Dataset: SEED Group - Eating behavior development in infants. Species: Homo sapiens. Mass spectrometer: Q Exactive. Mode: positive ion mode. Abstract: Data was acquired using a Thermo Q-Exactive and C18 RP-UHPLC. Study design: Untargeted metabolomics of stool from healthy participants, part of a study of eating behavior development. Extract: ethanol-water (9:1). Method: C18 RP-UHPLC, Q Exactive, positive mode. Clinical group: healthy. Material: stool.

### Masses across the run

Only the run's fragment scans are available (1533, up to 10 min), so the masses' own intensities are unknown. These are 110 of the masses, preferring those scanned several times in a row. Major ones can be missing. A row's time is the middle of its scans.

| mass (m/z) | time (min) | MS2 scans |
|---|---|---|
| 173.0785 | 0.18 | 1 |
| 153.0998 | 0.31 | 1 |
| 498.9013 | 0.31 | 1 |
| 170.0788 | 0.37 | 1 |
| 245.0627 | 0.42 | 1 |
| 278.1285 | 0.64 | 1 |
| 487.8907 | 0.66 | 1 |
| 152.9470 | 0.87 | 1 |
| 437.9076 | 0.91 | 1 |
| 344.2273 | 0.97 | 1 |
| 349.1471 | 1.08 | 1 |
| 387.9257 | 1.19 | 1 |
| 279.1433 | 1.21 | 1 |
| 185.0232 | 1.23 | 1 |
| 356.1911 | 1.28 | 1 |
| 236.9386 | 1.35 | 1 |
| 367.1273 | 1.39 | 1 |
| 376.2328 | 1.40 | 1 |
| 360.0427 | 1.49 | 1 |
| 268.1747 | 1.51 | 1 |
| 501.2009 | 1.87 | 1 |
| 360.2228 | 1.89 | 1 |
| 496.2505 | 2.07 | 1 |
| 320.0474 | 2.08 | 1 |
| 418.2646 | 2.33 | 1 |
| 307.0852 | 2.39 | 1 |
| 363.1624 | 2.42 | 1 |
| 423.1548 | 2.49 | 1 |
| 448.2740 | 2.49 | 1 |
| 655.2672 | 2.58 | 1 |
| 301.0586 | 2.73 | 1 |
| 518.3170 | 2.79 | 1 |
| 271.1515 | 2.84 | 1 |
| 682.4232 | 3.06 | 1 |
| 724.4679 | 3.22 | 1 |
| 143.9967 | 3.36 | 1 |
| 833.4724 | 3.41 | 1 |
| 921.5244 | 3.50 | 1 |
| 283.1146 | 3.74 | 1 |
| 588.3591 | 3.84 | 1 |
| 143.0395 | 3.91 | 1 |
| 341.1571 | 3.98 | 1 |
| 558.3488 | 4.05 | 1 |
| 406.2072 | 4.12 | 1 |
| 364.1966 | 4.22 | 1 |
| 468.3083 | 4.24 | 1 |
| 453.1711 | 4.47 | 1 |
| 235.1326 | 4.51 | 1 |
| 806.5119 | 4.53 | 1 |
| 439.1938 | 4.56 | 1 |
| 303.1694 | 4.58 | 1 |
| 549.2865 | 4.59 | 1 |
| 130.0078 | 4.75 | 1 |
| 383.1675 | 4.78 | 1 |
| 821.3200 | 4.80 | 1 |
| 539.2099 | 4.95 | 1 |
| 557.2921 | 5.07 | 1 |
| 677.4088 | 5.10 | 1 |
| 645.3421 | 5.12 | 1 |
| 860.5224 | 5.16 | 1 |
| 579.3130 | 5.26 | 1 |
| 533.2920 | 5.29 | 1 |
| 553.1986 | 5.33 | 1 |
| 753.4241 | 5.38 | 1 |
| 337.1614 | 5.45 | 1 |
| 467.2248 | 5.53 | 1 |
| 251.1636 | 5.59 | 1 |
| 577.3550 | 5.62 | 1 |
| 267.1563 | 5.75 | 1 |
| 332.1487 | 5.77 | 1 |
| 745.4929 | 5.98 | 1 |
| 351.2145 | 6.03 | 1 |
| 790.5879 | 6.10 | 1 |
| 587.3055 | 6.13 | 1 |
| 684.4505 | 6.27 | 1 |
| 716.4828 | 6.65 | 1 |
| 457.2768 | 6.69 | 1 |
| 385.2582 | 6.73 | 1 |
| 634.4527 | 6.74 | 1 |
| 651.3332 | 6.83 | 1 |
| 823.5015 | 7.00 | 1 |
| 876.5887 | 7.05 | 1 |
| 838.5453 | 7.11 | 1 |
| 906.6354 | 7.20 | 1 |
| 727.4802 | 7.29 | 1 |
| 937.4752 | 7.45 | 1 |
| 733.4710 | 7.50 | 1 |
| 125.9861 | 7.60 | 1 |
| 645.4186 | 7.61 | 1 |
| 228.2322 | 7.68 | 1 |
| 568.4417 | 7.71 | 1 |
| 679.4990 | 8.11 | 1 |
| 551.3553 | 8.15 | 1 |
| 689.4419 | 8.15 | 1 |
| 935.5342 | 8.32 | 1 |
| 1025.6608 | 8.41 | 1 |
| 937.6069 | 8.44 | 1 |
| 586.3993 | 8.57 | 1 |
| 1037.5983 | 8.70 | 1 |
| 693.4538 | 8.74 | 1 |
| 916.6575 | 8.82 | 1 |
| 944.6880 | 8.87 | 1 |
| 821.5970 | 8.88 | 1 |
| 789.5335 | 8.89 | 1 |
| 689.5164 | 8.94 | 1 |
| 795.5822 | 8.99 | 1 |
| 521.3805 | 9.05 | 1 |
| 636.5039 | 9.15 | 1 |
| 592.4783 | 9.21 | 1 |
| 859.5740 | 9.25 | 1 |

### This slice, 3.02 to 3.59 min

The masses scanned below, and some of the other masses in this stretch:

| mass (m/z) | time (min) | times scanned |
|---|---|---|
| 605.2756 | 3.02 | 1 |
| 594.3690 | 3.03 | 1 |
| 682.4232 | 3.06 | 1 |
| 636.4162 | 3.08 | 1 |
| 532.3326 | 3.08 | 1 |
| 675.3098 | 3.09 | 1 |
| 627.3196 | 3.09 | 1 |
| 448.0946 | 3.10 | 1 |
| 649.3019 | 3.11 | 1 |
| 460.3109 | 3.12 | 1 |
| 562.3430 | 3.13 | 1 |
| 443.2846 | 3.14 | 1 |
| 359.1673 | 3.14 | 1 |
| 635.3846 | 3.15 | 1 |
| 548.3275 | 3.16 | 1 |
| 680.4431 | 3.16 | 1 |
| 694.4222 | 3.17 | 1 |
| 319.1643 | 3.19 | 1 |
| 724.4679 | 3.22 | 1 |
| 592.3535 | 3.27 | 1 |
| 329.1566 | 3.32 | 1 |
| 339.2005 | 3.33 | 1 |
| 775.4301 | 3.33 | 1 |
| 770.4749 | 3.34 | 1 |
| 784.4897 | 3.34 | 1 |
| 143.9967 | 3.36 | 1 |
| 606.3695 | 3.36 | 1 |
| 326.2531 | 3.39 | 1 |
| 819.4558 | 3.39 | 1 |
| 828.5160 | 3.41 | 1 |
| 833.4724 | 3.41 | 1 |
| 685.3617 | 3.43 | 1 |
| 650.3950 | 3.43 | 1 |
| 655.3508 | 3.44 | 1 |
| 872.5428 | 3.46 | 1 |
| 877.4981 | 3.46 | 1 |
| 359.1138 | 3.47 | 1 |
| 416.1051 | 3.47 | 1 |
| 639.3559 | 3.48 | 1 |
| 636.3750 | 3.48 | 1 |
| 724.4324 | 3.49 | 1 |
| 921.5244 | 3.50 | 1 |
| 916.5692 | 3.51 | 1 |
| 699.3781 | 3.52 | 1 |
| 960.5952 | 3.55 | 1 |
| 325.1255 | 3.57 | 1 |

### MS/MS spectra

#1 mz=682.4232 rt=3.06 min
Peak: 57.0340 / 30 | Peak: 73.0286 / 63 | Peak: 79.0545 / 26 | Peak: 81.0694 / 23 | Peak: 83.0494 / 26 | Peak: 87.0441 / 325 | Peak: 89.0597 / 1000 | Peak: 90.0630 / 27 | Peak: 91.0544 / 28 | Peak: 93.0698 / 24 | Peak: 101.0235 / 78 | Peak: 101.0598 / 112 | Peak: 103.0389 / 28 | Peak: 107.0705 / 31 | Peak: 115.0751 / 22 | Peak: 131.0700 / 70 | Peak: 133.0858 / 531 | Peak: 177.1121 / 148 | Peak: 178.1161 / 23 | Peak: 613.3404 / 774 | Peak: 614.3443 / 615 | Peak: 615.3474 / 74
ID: Ion formula probably C29H64NO16+. This scan alone may not settle the call.
Fragment ions: 177.1121 = C8H17O4+ | 131.0700 = C6H11O3+ | 101.0598 = C5H9O2+ | 101.0235 = C4H5O3+ | 89.0597 = C4H9O2+ | 87.0441 = C4H7O2+ | 73.0286 = C3H5O2+

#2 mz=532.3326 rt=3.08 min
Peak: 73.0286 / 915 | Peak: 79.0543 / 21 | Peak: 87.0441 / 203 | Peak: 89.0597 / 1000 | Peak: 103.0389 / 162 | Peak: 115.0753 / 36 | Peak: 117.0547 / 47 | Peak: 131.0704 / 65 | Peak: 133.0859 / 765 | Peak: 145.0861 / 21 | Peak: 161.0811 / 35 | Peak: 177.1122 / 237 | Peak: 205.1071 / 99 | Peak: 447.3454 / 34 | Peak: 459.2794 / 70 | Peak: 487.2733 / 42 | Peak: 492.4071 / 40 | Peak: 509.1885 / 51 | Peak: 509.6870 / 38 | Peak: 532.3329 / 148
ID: Ion formula probably C23H50NO12+.
Possible structures for C23H46O12 [M+NH4]+ (probability): CCOC(=O)CCOCCOCCOCCOCCOCCOCCOCCOCCOCCO (0.18) | OCCOCCOCCOCCOCCOCCOCCOCCOCCOCCOCC1CO1 (0.17) | O=CCCOCCOCCOCCOCCOCCOCCOCCOCCOCCOCCO (in silico) (0.04) | other (0.61)
Fragment ions: 532.3329 = C23H50NO12+ (precursor) | 487.2733 = C21H43O12+ (loss of C2H7N) | 459.2794 = C20H43O11+ (loss of C3H7NO) | 205.1071 = C9H17O5+ | 177.1122 = C8H17O4+ | 131.0704 = C6H11O3+ | 117.0547 = C5H9O3+ | 103.0389 = C4H7O3+ | 89.0597 = C4H9O2+ | 87.0441 = C4H7O2+ | 73.0286 = C3H5O2+

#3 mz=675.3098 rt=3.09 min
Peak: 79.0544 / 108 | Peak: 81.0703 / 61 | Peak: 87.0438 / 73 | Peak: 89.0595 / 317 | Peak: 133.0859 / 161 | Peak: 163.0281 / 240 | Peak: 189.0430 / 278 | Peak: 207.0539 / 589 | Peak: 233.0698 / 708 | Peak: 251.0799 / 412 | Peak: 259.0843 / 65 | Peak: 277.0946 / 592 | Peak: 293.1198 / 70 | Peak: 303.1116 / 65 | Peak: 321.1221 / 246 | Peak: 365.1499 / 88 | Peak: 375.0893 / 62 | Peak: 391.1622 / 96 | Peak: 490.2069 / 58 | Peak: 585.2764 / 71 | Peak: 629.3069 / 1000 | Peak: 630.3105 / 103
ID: By mass alone: 89.0595 C4H9O2+, 87.0438 C4H7O2+, 81.0703 C6H9+, 79.0544 C6H7+. Possible markers: 89.0595 (polyethylene glycol unit).

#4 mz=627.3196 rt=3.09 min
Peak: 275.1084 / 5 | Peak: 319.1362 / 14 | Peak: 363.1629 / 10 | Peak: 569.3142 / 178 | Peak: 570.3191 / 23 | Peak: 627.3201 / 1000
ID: Ion formula probably C26H52NaO15+. This scan alone may not settle the call.
Fragment ions: 627.3201 = C26H52NaO15+ (precursor) | 569.3142 = C24H50NaO13+ (loss of C2H2O2) | 363.1629 = C14H28NaO9+ | 319.1362 = C12H24NaO8+

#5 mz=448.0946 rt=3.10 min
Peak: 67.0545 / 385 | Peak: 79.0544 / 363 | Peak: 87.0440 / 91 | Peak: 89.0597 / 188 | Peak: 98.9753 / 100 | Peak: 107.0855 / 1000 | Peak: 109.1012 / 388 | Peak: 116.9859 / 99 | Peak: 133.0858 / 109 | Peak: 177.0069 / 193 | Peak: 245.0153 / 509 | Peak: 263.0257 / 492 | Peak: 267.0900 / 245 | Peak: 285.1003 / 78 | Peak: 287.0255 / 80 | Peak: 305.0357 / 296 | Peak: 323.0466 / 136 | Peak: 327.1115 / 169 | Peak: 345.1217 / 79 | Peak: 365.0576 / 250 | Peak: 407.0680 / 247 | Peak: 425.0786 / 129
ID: Losses from the precursor: C8H13NO5 to 245.0153. By mass alone: 109.1012 C8H13+, 107.0855 C8H11+, 89.0597 C4H9O2+, 87.0440 C4H7O2+, 79.0544 C6H7+, 67.0545 C5H7+. Possible markers: 89.0597 (polyethylene glycol unit).

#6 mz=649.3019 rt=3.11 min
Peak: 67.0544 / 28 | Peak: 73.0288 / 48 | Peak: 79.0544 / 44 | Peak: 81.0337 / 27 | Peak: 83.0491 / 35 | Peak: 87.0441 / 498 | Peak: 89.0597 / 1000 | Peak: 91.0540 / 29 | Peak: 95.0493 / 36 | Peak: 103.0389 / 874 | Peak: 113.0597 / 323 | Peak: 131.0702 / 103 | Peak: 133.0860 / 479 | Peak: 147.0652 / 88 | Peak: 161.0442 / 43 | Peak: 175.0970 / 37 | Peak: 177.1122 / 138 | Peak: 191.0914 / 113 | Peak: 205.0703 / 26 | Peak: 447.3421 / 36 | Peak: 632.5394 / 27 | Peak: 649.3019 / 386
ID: By mass alone: 147.0652 C6H11O4+, 131.0702 C6H11O3+, 113.0597 C6H9O2+, 103.0389 C4H7O3+, 89.0597 C4H9O2+, 87.0441 C4H7O2+. Possible markers: 89.0597 (polyethylene glycol unit). Tentative formulas, best first: C25H49N2O17+ 0.26; C37H45O10+ 0.14.

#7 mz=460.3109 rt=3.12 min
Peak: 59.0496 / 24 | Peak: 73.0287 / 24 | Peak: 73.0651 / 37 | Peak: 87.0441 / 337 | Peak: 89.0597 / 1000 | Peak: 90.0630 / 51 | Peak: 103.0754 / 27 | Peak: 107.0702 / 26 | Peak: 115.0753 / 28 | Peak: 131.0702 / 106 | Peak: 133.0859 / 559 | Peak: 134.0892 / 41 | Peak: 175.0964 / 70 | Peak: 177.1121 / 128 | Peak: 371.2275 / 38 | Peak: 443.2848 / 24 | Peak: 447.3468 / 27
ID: Likely formula C20H42O10 ([M+NH4]+, ion C20H46NO10+).
Possible structures for C20H42O10 [M+NH4]+ (probability): PEG-10EO, CCOCCOCCOCCOCCOCCOCCOCCOCCOCCO (0.49) | other (0.51)
Fragment ions: 177.1121 = C8H17O4+ | 175.0964 = C8H15O4+ | 131.0702 = C6H11O3+ | 89.0597 = C4H9O2+ | 87.0441 = C4H7O2+

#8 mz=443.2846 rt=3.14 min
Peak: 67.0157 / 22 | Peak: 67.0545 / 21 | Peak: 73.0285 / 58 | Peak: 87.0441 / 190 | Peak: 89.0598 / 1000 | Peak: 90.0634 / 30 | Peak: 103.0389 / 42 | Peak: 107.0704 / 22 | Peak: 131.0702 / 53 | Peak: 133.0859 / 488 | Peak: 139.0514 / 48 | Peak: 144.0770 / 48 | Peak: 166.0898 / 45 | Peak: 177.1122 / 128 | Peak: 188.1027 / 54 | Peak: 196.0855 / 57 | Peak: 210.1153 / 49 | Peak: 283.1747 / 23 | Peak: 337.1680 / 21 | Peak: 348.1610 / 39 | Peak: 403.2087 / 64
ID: Appears at about the same time as scan 7, and the two masses fit one molecule, C20H42O10, as [M+NH4]+ there and [M+H]+ here. So this ion is probably C20H43O10+.
Fragment ions: 177.1122 = C8H17O4+ | 131.0702 = C6H11O3+ | 103.0389 = C4H7O3+ | 89.0598 = C4H9O2+ | 87.0441 = C4H7O2+ | 73.0285 = C3H5O2+

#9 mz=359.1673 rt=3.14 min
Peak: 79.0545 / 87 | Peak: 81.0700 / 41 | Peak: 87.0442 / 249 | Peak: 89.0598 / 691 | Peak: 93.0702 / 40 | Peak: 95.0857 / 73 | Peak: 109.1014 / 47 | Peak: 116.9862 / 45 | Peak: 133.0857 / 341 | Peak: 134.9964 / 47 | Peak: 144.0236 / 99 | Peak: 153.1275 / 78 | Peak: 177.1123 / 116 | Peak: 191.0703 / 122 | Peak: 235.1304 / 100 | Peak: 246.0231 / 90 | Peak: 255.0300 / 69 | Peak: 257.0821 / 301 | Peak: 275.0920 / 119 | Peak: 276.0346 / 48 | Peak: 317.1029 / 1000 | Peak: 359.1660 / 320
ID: By mass alone: 153.1275 C10H17O+, 95.0857 C7H11+, 89.0598 C4H9O2+, 87.0442 C4H7O2+, 79.0545 C6H7+. Possible markers: 89.0598 (polyethylene glycol unit).

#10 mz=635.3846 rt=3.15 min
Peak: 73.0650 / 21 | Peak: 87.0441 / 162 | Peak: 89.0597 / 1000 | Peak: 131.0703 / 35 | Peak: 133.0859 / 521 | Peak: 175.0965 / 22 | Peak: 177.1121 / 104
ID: [M+H]+ of C28H58O15, probably HO-PEG14-OH, OCCOCCOCCOCCOCCOCCOCCOCCOCCOCCOCCOCCOCCOCCO.
Possible structures for C28H58O15 [M+H]+ (probability): HO-PEG14-OH, OCCOCCOCCOCCOCCOCCOCCOCCOCCOCCOCCOCCOCCOCCO (0.83) | other (0.17)
Fragment ions: 177.1121 = C8H17O4+ (*CCOCCOCCOCCO) | 89.0597 = C4H9O2+ (*CCOCCO) | 87.0441 = C4H7O2+

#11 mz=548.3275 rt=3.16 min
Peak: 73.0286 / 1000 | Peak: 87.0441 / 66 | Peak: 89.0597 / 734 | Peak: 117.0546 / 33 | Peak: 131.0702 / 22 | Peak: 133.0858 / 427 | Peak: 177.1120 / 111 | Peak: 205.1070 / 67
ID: Likely formula C23H46O13 ([M+NH4]+, ion C23H50NO13+). Class: Carboxylic acids and derivatives.
Possible structures for C23H46O13 [M+NH4]+ (probability): O=COCCOCCOCCOCCOCCOCCOCCOCCOCCOCCOCCO (in silico) (0.20) | other (0.80)
Fragment ions: 205.1070 = C9H17O5+ | 177.1120 = C8H17O4+ | 89.0597 = C4H9O2+ | 87.0441 = C4H7O2+ | 73.0286 = C3H5O2+

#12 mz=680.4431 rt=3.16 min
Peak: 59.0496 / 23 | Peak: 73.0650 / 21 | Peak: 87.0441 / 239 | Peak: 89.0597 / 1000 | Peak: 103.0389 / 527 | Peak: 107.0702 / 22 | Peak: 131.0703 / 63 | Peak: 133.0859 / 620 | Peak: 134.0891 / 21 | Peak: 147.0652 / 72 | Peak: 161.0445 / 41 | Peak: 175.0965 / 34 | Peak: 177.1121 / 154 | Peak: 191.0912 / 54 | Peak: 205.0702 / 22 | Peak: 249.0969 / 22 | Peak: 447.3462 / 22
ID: [M+NH4]+ of C30H62O15; a weak lead is OCCOCCOCCOCCOCCOCCOCCCCOCCOCCOCCOCCOCCOCCOCCO or something close to it. Class: Organooxygen compounds.
Fragment ions: 191.0912 = C8H15O5+ | 177.1121 = C8H17O4+ | 161.0445 = C6H9O5+ | 147.0652 = C6H11O4+ | 131.0703 = C6H11O3+ | 103.0389 = C4H7O3+ | 89.0597 = C4H9O2+ | 87.0441 = C4H7O2+

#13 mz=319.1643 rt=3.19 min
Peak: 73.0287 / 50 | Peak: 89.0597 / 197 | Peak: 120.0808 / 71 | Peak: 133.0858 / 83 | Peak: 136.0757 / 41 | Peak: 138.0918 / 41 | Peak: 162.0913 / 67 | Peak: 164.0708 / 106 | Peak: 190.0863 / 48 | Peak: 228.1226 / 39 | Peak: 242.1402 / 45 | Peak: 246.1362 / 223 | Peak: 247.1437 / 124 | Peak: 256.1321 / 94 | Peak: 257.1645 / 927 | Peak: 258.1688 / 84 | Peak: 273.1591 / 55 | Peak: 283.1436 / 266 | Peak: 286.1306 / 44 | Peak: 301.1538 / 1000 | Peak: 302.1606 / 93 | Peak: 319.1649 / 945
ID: Likely formula C17H22N2O4 ([M+H]+, ion C17H23N2O4+).
Fragment ions: 319.1649 = C17H23N2O4+ (precursor) | 301.1538 = C17H21N2O3+ (loss of H2O) | 283.1436 = C17H19N2O2+ (loss of 2 H2O) | 273.1591 = C16H21N2O2+ (loss of CH2O2) | 257.1645 = C16H21N2O+ (loss of CH2O3) | 247.1437 = C14H19N2O2+ (loss of C3H4O2) | 246.1362 = C14H18N2O2+• | 190.0863 = C11H12NO2+ | 164.0708 = C9H10NO2+ | 162.0913 = C10H12NO+ | 138.0918 = C8H12NO+ | 136.0757 = C8H10NO+ | 120.0808 = C8H10N+ | 73.0287 = C3H5O2+

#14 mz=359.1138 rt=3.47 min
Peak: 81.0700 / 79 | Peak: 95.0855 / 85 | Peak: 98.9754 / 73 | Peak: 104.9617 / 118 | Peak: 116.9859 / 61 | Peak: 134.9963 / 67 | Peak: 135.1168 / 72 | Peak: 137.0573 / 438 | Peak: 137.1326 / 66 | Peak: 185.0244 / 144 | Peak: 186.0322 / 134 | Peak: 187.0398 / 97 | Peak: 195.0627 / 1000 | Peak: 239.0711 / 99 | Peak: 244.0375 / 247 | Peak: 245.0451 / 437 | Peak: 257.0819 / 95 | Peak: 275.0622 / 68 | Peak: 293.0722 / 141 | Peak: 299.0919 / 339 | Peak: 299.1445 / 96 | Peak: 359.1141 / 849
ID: Losses from the precursor: C2H4O2 to 299.0919. By mass alone: 137.1326 C10H17+, 135.1168 C10H15+, 95.0855 C7H11+, 81.0700 C6H9+.

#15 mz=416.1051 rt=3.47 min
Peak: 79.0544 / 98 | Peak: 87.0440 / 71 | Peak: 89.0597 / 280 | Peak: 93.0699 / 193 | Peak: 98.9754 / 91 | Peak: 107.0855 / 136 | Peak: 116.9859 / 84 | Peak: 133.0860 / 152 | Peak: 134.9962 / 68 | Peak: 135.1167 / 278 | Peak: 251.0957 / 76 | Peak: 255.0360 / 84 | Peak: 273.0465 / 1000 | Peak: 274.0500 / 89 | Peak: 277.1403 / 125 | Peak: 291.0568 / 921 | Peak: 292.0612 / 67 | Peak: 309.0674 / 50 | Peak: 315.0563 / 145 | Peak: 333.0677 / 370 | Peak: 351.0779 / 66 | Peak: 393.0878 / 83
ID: By mass alone: 135.1167 C10H15+, 107.0855 C8H11+, 93.0699 C7H9+, 89.0597 C4H9O2+, 87.0440 C4H7O2+, 79.0544 C6H7+. Possible markers: 89.0597 (polyethylene glycol unit). Tentative formulas, best first: C20H16F2N3O5+ 0.08.

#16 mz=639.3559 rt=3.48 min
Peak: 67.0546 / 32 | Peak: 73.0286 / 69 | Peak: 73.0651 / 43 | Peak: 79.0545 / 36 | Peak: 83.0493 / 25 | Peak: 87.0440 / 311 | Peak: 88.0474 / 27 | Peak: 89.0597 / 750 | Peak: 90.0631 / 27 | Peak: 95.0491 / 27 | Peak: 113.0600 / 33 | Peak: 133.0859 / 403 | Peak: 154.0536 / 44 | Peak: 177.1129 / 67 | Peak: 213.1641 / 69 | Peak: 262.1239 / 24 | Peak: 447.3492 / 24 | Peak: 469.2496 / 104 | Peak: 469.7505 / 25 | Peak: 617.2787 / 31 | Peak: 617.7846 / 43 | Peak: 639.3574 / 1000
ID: Likely formula C28H56O14 ([M+Na]+, ion C28H56NaO14+). Another ion of the same compound would help confirm this.
Fragment ions: 639.3574 = C28H56NaO14+ (precursor) | 213.1641 = C16H21+ | 177.1129 = C8H17O4+ | 113.0600 = C6H9O2+ | 89.0597 = C4H9O2+ | 87.0440 = C4H7O2+ | 79.0545 = C6H7+ | 73.0651 = C4H9O+ | 73.0286 = C3H5O2+ | 67.0546 = C5H7+

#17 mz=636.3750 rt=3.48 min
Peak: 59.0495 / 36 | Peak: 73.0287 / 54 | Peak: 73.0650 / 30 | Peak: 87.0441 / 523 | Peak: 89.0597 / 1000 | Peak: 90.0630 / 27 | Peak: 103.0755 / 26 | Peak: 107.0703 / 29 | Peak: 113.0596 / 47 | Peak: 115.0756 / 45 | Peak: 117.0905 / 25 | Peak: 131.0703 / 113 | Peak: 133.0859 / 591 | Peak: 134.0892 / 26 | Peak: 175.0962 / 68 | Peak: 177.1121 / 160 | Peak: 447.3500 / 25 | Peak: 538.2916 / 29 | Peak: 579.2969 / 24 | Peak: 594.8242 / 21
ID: By mass alone: 131.0703 C6H11O3+, 89.0597 C4H9O2+, 87.0441 C4H7O2+, 73.0287 C3H5O2+. Possible markers: 89.0597 (polyethylene glycol unit). Tentative formulas, best first: C34H54NO10+ 0.38.

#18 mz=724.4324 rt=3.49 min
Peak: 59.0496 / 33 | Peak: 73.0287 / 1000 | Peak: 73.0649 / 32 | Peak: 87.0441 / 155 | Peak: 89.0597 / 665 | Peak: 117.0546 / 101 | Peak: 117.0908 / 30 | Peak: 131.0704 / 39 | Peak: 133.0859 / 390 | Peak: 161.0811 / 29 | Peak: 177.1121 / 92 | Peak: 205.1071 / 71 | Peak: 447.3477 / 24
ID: Likely formula C31H62O17 ([M+NH4]+, ion C31H66NO17+).
Possible structures for C31H62O17 [M+NH4]+ (probability): O=C(O)CCOCCOCCOCCOCCOCCOCCOCCOCCOCCOCCOCCOCCOCCOCCO (0.15) | O=COCCOCCOCCOCCOCCOCCOCCOCCOCCOCCOCCOCCOCCOCCOCCO (in silico) (0.10) | COC(=O)COCCOCCOCCOCCOCCOCCOCCOCCOCCOCCOCCOCCOCCOCCO (0.08) | other (0.67)
Fragment ions: 205.1071 = C9H17O5+ | 177.1121 = C8H17O4+ | 117.0546 = C5H9O3+ | 89.0597 = C4H9O2+ | 87.0441 = C4H7O2+ | 73.0287 = C3H5O2+

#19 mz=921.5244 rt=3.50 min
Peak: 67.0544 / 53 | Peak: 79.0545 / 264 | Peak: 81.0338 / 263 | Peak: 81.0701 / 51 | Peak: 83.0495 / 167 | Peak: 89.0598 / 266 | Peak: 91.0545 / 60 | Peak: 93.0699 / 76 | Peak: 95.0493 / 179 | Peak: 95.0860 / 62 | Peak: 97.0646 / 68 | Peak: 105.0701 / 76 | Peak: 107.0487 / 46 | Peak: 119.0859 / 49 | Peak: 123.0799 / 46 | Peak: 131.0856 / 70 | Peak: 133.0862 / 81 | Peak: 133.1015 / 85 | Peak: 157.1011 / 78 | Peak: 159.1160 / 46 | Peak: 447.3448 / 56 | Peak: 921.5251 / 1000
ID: [M+Na]+ of C40H82O21; best candidate, uncertain: OCCOCCOCCOCCOCCOCCOCCOCCOCCOCCOCCOCCOCCOCCOCCOCCOCCOCCOCCOCCO. This scan alone may not settle the call.
Possible structures for C40H82O21 [M+Na]+ (probability): OCCOCCOCCOCCOCCOCCOCCOCCOCCOCCOCCOCCOCCOCCOCCOCCOCCOCCOCCOCCO (0.60) | other (0.40)
Fragment ions: 921.5251 = C40H82NaO21+ (precursor) | 159.1160 = C12H15+ | 157.1011 = C12H13+ | 131.0856 = C10H11+ | 123.0799 = C8H11O+ | 119.0859 = C9H11+ | 107.0487 = C7H7O+ | 105.0701 = C8H9+ | 97.0646 = C6H9O+ | 95.0860 = C7H11+ | 95.0493 = C6H7O+ | 93.0699 = C7H9+ | 91.0545 = C7H7+ | 89.0598 = C4H9O2+ | 83.0495 = C5H7O+ | 81.0701 = C6H9+ | 81.0338 = C5H5O+ | 79.0545 = C6H7+ | 67.0544 = C5H7+

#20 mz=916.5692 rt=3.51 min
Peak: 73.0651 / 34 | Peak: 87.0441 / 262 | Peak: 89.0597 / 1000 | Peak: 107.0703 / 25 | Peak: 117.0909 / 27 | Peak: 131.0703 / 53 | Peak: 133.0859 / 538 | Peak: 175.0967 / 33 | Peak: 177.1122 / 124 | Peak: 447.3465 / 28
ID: Appears at about the same time as scan 19, and together they fit one molecule, C40H82O21, as [M+Na]+ there and [M+NH4]+ here. [M+NH4]+ of C40H82O21, probably OCCOCCOCCOCCOCCOCCOCCOCCOCCOCCOCCOCCOCCOCCOCCOCCOCCOCCOCCOCCO. Class: Organooxygen compounds.
Possible structures for C40H82O21 [M+NH4]+ (probability): OCCOCCOCCOCCOCCOCCOCCOCCOCCOCCOCCOCCOCCOCCOCCOCCOCCOCCOCCOCCO (0.77) | other (0.23)
Fragment ions: 177.1122 = C8H17O4+ (*CCOCCOCCOCCO) | 131.0703 = C6H11O3+ | 89.0597 = C4H9O2+ (*CCOCCO) | 87.0441 = C4H7O2+

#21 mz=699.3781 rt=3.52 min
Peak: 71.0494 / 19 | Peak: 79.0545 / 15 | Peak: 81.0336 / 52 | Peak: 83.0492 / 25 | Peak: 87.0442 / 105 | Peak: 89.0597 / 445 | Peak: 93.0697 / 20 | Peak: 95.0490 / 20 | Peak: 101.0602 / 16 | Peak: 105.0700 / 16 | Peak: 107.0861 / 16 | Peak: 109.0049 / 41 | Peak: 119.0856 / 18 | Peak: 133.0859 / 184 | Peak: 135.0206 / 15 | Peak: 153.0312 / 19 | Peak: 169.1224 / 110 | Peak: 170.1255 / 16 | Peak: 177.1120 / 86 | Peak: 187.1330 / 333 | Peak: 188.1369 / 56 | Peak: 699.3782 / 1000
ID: Ion formula probably C30H60NaO16+. Another ion of the same compound would help confirm this.
Fragment ions: 699.3782 = C30H60NaO16+ (precursor) | 187.1330 = C10H19O3+ | 177.1120 = C8H17O4+ | 169.1224 = C10H17O2+ | 95.0490 = C6H7O+ | 93.0697 = C7H9+ | 89.0597 = C4H9O2+ | 87.0442 = C4H7O2+ | 83.0492 = C5H7O+ | 81.0336 = C5H5O+ | 71.0494 = C4H7O+

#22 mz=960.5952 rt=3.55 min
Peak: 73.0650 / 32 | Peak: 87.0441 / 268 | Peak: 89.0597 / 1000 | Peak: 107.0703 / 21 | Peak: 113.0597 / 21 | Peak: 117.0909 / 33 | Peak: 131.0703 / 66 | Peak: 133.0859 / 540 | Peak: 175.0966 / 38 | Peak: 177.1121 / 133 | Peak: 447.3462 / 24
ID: [M+NH4]+ of C42H86O22, probably OCCOCCOCCOCCOCCOCCOCCOCCOCCOCCOCCOCCOCCOCCOCCOCCOCCOCCOCCOCCOCCO. Class: Organooxygen compounds.
Possible structures for C42H86O22 [M+NH4]+ (probability): OCCOCCOCCOCCOCCOCCOCCOCCOCCOCCOCCOCCOCCOCCOCCOCCOCCOCCOCCOCCOCCO (0.77) | other (0.23)
Fragment ions: 177.1121 = C8H17O4+ (*CCOCCOCCOCCO) | 131.0703 = C6H11O3+ | 89.0597 = C4H9O2+ (*CCOCCO) | 87.0441 = C4H7O2+

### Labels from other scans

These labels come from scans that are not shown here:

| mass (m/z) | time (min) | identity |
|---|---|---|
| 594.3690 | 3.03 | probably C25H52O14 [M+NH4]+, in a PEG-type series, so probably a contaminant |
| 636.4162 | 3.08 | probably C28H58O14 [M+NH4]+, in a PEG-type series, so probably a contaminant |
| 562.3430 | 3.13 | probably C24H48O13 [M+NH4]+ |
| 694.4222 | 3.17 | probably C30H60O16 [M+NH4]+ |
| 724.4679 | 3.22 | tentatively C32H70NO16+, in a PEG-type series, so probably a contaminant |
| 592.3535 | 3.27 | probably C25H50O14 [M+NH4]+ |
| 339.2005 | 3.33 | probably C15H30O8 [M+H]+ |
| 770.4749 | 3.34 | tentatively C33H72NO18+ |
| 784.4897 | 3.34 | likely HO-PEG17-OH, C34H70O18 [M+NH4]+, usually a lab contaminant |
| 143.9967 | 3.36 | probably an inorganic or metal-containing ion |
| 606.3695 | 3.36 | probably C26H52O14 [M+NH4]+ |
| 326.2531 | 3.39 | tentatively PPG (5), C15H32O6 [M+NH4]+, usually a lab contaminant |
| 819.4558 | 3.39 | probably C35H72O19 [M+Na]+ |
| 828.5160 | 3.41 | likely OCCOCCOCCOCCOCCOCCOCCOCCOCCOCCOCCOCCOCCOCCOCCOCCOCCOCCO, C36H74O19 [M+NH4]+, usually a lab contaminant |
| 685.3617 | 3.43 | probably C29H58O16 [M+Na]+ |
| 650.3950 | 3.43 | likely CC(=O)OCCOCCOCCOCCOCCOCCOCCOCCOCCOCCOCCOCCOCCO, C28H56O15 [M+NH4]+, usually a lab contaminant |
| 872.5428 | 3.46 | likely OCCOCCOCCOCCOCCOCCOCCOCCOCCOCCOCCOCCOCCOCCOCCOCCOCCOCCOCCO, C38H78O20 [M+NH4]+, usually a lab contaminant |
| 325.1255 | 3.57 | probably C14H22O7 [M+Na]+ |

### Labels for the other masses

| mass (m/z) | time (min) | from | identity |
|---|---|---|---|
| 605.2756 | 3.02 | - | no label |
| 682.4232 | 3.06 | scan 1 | tentatively C29H64NO16+ |
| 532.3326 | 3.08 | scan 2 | tentatively C23H50NO12+, in a PEG-type series, so probably a contaminant |
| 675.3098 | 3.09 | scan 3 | no label |
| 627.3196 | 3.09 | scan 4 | tentatively C26H52NaO15+ |
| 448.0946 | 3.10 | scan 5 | no label |
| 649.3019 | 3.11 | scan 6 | no label |
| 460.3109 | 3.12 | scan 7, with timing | probably [M+NH4]+ of the molecule that gives 443.2846 (C20H42O10) |
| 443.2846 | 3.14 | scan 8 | probably C20H42O10 [M+H]+ |
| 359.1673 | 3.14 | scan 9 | no label |
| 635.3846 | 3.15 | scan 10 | likely HO-PEG14-OH, C28H58O15 [M+H]+, usually a lab contaminant |
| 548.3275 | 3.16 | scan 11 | probably C23H46O13 [M+NH4]+ |
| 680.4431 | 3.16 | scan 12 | tentatively OCCOCCOCCOCCOCCOCCOCCCCOCCOCCOCCOCCOCCOCCOCCO or an isomer, C30H62O15 [M+NH4]+, usually a lab contaminant |
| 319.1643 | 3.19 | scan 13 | probably C17H22N2O4 [M+H]+ |
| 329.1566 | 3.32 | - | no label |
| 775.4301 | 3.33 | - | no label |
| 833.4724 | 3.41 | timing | probably [M+Na]+ of the molecule that gives 828.5160 (C36H74O19), usually a lab contaminant |
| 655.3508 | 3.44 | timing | probably [M+Na]+ of the molecule that gives 650.3950 (C28H56O15), usually a lab contaminant |
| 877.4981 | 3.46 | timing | probably [M+Na]+ of the molecule that gives 872.5428 (C38H78O20), usually a lab contaminant |
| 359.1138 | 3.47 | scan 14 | no label |
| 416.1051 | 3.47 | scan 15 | no label |
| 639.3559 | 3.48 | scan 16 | probably C28H56O14 [M+Na]+ |
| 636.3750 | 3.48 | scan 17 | no label |
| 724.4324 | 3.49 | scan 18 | probably C31H62O17 [M+NH4]+ |
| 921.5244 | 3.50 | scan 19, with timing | probably [M+Na]+ of the molecule that gives 916.5692 (C40H82O21), usually a lab contaminant |
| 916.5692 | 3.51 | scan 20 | likely OCCOCCOCCOCCOCCOCCOCCOCCOCCOCCOCCOCCOCCOCCOCCOCCOCCOCCOCCOCCO, C40H82O21 [M+NH4]+, usually a lab contaminant |
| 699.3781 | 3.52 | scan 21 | tentatively C30H60NaO16+ |
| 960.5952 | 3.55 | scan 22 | likely OCCOCCOCCOCCOCCOCCOCCOCCOCCOCCOCCOCCOCCOCCOCCOCCOCCOCCOCCOCCOCCO, C42H86O22 [M+NH4]+, usually a lab contaminant |

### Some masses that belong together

- At 3.14 min, 2 masses probably come from one molecule, C20H42O10: 443.2846 [M+H]+ and 460.3109 [M+NH4]+.
- At 3.41 min, 2 masses probably come from one molecule, likely OCCOCCOCCOCCOCCOCCOCCOCCOCCOCCOCCOCCOCCOCCOCCOCCOCCOCCO (C36H74O19), usually a lab contaminant: 828.5160 [M+NH4]+ and 833.4724 [M+Na]+.
- At 3.43 min, 2 masses probably come from one molecule, likely CC(=O)OCCOCCOCCOCCOCCOCCOCCOCCOCCOCCOCCOCCOCCO (C28H56O15), usually a lab contaminant: 650.3950 [M+NH4]+ and 655.3508 [M+Na]+.
- At 3.46 min, 2 masses probably come from one molecule, likely OCCOCCOCCOCCOCCOCCOCCOCCOCCOCCOCCOCCOCCOCCOCCOCCOCCOCCOCCO (C38H78O20), usually a lab contaminant: 872.5428 [M+NH4]+ and 877.4981 [M+Na]+.
- At 3.51 min, 2 masses probably come from one molecule, likely OCCOCCOCCOCCOCCOCCOCCOCCOCCOCCOCCOCCOCCOCCOCCOCCOCCOCCOCCOCCO (C40H82O21), usually a lab contaminant: 916.5692 [M+NH4]+ and 921.5244 [M+Na]+.